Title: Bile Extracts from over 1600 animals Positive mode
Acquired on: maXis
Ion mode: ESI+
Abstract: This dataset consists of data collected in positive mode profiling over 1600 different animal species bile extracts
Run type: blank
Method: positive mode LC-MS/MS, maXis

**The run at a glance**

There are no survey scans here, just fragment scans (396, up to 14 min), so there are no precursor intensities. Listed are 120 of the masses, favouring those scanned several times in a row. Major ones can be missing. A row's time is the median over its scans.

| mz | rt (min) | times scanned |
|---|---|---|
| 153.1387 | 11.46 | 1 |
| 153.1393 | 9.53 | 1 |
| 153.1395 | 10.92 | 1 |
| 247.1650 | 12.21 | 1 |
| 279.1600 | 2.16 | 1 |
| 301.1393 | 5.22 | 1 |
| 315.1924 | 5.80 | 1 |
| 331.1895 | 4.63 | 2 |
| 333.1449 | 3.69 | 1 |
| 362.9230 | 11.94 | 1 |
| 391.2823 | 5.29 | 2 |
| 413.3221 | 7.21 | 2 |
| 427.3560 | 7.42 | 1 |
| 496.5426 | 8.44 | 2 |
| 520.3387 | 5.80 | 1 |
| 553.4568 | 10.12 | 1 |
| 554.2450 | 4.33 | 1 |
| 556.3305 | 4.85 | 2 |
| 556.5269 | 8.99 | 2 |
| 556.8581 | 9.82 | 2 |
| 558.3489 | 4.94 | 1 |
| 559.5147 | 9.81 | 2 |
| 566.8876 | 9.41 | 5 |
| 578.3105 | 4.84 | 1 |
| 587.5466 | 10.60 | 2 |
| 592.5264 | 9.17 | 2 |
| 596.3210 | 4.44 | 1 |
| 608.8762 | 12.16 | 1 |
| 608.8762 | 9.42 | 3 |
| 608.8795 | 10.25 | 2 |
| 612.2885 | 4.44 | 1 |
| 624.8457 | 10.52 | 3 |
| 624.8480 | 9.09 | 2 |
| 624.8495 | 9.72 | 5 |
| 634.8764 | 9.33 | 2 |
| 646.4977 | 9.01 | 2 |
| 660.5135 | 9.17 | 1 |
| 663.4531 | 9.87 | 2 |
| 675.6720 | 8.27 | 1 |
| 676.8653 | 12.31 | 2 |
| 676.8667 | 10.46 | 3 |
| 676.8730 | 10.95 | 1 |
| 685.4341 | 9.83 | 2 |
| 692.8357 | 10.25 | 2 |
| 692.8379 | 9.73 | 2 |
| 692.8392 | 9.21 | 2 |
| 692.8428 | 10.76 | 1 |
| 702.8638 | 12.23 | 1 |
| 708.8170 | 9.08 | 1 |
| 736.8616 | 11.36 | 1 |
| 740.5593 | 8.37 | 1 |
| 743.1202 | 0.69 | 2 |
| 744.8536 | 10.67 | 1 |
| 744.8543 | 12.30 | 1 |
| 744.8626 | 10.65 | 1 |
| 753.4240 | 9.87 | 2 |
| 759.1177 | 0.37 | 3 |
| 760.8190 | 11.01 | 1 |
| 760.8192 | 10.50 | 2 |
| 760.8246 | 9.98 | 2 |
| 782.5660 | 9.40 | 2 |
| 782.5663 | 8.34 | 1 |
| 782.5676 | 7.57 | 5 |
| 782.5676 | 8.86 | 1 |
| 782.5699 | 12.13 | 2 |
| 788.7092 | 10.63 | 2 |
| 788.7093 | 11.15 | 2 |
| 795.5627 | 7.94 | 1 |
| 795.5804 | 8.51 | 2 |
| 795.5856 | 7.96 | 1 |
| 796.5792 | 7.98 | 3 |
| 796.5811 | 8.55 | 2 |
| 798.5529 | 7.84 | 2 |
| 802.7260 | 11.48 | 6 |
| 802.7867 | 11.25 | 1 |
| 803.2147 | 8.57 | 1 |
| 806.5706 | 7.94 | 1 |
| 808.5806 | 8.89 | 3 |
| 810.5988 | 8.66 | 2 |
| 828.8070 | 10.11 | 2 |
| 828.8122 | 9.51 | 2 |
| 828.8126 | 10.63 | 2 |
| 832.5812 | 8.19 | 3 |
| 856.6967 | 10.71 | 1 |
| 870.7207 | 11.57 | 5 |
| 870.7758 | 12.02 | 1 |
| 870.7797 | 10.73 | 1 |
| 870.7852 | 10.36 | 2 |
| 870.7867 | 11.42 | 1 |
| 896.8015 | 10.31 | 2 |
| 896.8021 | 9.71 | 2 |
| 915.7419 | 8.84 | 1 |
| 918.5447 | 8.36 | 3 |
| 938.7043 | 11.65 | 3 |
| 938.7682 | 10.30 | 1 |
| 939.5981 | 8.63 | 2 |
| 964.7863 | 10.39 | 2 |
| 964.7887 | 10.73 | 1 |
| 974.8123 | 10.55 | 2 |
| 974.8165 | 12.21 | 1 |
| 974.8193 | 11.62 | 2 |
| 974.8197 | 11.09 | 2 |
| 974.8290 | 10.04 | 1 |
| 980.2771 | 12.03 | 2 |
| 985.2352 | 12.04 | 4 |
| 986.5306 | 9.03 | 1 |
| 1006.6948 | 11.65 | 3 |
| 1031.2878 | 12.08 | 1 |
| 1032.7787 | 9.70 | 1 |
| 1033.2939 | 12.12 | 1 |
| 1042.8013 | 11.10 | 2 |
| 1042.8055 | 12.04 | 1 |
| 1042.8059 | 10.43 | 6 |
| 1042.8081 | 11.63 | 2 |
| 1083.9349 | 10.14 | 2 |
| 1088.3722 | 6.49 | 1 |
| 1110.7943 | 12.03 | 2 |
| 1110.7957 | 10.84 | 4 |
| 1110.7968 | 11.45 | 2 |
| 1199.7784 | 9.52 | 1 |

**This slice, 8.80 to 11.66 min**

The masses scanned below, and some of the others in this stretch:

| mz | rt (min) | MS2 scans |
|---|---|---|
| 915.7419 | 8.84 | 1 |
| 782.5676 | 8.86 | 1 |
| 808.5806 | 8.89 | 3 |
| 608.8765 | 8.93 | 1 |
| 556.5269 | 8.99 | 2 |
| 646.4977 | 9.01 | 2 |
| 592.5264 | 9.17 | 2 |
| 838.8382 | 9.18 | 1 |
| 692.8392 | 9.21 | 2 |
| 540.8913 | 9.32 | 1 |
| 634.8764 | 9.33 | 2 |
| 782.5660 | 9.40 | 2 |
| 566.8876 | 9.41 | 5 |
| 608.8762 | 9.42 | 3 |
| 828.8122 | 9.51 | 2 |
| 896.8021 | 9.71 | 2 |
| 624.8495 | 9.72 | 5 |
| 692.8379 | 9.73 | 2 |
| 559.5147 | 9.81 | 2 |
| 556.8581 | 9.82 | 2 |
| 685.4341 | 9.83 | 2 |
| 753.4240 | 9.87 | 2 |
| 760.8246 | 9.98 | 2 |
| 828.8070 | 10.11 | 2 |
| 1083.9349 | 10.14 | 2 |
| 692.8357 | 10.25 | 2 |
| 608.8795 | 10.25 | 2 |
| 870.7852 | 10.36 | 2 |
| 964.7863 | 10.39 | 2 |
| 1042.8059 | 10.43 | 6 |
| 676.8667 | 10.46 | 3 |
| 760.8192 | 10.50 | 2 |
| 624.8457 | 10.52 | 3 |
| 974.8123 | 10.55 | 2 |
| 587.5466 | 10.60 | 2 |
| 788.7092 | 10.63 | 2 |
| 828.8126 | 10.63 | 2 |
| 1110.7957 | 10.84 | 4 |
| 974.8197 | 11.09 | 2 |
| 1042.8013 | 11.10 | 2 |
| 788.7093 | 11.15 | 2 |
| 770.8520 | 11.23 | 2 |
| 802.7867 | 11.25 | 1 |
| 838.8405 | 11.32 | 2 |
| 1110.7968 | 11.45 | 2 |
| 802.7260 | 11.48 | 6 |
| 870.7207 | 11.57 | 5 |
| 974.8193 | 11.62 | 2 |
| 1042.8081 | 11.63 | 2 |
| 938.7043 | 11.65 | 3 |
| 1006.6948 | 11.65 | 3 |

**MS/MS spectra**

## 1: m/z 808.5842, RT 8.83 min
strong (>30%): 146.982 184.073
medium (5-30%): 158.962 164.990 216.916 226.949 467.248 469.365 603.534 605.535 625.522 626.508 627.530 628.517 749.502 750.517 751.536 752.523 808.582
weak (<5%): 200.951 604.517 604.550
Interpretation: Ion formula C46H83NO8P+; adduct and structure open.

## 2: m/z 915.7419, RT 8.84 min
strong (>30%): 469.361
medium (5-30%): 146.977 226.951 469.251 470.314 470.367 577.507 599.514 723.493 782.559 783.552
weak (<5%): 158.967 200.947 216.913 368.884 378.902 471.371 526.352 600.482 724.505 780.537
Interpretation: Best ion formula, uncertain: C58H100NaO6+. A better scan would help confirm this. Estimated probability 0.74.
Peaks:
469.361 C29H50NaO3+

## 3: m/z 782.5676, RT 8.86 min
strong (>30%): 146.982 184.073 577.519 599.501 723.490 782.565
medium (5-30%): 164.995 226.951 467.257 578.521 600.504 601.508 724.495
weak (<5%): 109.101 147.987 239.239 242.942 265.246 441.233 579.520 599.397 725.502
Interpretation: [M+Na]+ of PC 34:1, C42H82NO8P. Estimated probability 0.93.
Peaks:
146.982 C2H5NaO4P+
723.490 C39H73NaO8P+ loss of C3H9N
725.502 C39H75NaO8P+ loss of C3H7N
782.565 C42H82NNaO8P+ (precursor)

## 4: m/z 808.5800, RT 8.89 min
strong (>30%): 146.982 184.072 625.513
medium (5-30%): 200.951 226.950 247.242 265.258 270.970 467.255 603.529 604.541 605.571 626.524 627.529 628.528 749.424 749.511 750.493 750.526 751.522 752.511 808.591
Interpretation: Ion formula C46H83NO8P+; adduct and structure open. Estimated probability 0.93. Likely class: Glycerophospholipids.
Peaks:
184.072 C5H15NO4P+
247.242 C18H31+
467.255 C25H40O6P+
628.528 C40H70NO4+
749.511 C43H74O8P+ loss of C3H9N
751.522 C43H76O8P+ loss of C3H7N
808.591 C46H83NO8P+ (precursor)

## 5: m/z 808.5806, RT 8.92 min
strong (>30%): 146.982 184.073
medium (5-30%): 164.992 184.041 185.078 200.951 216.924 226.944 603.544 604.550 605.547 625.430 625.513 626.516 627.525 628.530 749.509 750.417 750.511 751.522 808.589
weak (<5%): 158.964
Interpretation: Ion formula C46H83NO8P+; adduct and structure open. Estimated probability 0.93. Likely class: Glycerophospholipids.
Peaks:
184.073 C5H15NO4P+
749.509 C43H74O8P+ loss of C3H9N
750.511 C42H73NO8P+ loss of C4H10
751.522 C43H76O8P+ loss of C3H7N
808.589 C46H83NO8P+ (precursor)

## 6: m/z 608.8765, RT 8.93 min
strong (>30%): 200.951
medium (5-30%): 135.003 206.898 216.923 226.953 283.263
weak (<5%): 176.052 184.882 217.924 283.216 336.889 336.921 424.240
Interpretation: Likely inorganic or metal-containing ion. Estimated probability 0.80.

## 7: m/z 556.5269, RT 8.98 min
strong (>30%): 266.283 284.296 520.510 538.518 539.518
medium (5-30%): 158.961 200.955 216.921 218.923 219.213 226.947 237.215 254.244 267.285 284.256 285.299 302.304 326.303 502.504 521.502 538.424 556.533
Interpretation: Probably Cer 34:0;O3, C34H69NO4, as [M+H]+. Estimated probability 0.82.
Peaks:
266.283 C18H36N+
284.256 C17H34NO2+
284.296 C18H38NO+
302.304 C18H40NO2+
326.303 C20H40NO2+
520.510 C34H66NO2+ loss of 2 H2O
538.518 C34H68NO3+ loss of H2O
556.533 C34H70NO4+ (precursor)

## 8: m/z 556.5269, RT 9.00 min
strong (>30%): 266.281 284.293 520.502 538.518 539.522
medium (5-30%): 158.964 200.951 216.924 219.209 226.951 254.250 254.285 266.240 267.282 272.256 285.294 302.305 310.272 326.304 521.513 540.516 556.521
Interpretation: Probably Cer 34:0;O3, C34H69NO4, as [M+H]+. Estimated probability 0.84.
Peaks:
219.209 C16H27+
254.250 C16H32NO+
254.285 C17H36N+
272.256 C16H34NO2+
284.293 C18H38NO+
302.305 C18H40NO2+
326.304 C20H40NO2+
538.518 C34H68NO3+ loss of H2O

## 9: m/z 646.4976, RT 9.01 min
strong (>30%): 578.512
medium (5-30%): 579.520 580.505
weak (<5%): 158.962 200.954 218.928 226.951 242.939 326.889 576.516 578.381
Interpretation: Likely inorganic or metal-containing ion. Estimated probability 0.80.

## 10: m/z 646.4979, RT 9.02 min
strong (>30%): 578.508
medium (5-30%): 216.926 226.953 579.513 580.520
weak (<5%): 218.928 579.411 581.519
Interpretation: Likely inorganic or metal-containing ion. Estimated probability 0.80.

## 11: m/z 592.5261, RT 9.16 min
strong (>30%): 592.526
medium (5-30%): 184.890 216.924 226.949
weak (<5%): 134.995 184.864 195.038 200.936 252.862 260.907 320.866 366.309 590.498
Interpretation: Ion formula C37H70NO4+; adduct and structure open. A better scan would help confirm this.

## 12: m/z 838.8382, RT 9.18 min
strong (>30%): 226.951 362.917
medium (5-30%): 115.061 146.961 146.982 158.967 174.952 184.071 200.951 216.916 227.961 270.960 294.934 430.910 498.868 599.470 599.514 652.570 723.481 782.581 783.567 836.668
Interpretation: Likely salt cluster ion. A better scan would help confirm this. Estimated probability 0.88.

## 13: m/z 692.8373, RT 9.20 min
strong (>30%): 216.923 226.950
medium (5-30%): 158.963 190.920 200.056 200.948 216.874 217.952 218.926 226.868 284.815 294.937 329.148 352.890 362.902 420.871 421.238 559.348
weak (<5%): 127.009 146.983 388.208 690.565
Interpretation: Likely inorganic or metal-containing ion. Estimated probability 0.80.

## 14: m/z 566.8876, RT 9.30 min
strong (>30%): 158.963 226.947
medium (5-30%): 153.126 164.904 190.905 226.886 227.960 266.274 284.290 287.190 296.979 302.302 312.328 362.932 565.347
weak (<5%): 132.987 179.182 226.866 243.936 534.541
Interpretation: Likely salt cluster ion. A better scan would help confirm this. Estimated probability 0.78.

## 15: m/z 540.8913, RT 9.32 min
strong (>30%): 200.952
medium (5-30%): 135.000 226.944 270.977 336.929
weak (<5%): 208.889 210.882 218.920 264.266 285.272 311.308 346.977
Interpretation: Likely inorganic or metal-containing ion. Estimated probability 0.80.

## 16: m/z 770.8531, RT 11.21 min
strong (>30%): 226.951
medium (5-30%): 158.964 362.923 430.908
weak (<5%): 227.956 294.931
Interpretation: Likely salt cluster ion. A better scan would help confirm this. Estimated probability 0.88.

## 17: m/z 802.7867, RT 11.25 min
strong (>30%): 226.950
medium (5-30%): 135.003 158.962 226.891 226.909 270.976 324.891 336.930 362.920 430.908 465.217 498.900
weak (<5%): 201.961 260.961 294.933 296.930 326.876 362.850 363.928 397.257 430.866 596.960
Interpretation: Reads as salt cluster ion (C9H13O20Cl2Na11K+). Estimated probability 0.68.

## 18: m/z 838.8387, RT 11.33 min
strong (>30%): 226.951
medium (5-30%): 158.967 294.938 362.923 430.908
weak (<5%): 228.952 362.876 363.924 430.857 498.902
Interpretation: Likely salt cluster ion. Estimated probability 0.89.

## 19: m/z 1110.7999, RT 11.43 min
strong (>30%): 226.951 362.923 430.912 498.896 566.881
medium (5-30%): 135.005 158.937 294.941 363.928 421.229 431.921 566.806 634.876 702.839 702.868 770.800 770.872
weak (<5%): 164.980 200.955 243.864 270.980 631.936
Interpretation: Reads as salt cluster ion (C16H12O28F6Na15+). Estimated probability 0.90.

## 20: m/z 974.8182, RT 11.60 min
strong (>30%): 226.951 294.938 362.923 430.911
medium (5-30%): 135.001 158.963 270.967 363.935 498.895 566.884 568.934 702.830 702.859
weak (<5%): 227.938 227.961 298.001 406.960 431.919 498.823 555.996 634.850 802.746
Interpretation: Likely salt cluster ion. Estimated probability 0.65.

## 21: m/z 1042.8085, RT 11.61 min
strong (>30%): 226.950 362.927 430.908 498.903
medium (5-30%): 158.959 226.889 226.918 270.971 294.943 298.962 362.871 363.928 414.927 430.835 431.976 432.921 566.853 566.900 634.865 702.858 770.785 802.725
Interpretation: Best ion formula, uncertain: C64H109NNaO8+. Another ion of the same compound would help confirm this. Much of the strong signal is not assigned to this ion.

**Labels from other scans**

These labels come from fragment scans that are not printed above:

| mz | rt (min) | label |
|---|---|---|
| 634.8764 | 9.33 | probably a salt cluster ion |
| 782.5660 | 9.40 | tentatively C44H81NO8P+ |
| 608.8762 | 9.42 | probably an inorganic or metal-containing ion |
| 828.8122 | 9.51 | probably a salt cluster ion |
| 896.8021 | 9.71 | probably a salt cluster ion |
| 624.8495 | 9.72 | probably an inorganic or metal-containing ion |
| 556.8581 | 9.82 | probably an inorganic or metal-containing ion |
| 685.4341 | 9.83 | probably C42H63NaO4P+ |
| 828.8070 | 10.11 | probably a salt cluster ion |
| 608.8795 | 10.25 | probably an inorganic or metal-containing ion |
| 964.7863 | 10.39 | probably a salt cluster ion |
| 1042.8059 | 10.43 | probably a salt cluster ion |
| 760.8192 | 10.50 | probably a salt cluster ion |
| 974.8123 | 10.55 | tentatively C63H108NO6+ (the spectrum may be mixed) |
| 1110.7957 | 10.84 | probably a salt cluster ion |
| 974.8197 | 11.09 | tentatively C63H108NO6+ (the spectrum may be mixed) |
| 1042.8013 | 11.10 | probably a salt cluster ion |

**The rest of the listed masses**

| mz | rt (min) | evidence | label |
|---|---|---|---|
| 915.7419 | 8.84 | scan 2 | tentatively C58H100NaO6+ |
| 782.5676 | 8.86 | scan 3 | PC 34:1, C42H82NO8P [M+Na]+ |
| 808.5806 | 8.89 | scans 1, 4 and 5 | probably C46H83NO8P+ |
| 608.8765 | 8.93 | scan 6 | probably an inorganic or metal-containing ion |
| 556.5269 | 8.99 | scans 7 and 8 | likely Cer 34:0;O3, C34H69NO4 [M+H]+ |
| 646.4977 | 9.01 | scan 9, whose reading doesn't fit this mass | unlabelled |
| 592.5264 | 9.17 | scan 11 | probably C37H70NO4+ |
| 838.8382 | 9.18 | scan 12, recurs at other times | probably a salt cluster ion (perhaps background, or a peak's tail) |
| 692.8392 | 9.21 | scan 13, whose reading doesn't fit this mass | unlabelled |
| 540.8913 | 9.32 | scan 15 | probably an inorganic or metal-containing ion |
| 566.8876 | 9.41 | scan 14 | probably a salt cluster ion |
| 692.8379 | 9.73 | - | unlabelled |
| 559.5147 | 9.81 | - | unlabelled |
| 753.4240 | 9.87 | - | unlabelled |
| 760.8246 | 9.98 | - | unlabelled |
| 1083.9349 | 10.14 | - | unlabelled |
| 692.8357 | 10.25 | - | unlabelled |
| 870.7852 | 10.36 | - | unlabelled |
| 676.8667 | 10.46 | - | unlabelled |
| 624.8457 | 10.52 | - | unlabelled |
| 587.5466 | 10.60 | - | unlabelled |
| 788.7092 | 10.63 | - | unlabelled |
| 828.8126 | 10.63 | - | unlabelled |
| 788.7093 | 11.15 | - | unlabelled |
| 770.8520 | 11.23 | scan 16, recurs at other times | probably a salt cluster ion (perhaps background, or a peak's tail) |
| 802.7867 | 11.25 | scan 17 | probably a salt cluster ion |
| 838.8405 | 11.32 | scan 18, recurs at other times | probably a salt cluster ion (perhaps background, or a peak's tail) |
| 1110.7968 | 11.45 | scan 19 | probably a salt cluster ion |
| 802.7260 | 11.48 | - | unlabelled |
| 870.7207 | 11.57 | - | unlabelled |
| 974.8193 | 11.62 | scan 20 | probably a salt cluster ion |
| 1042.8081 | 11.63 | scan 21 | tentatively C64H109NNaO8+ (the spectrum may be mixed) |
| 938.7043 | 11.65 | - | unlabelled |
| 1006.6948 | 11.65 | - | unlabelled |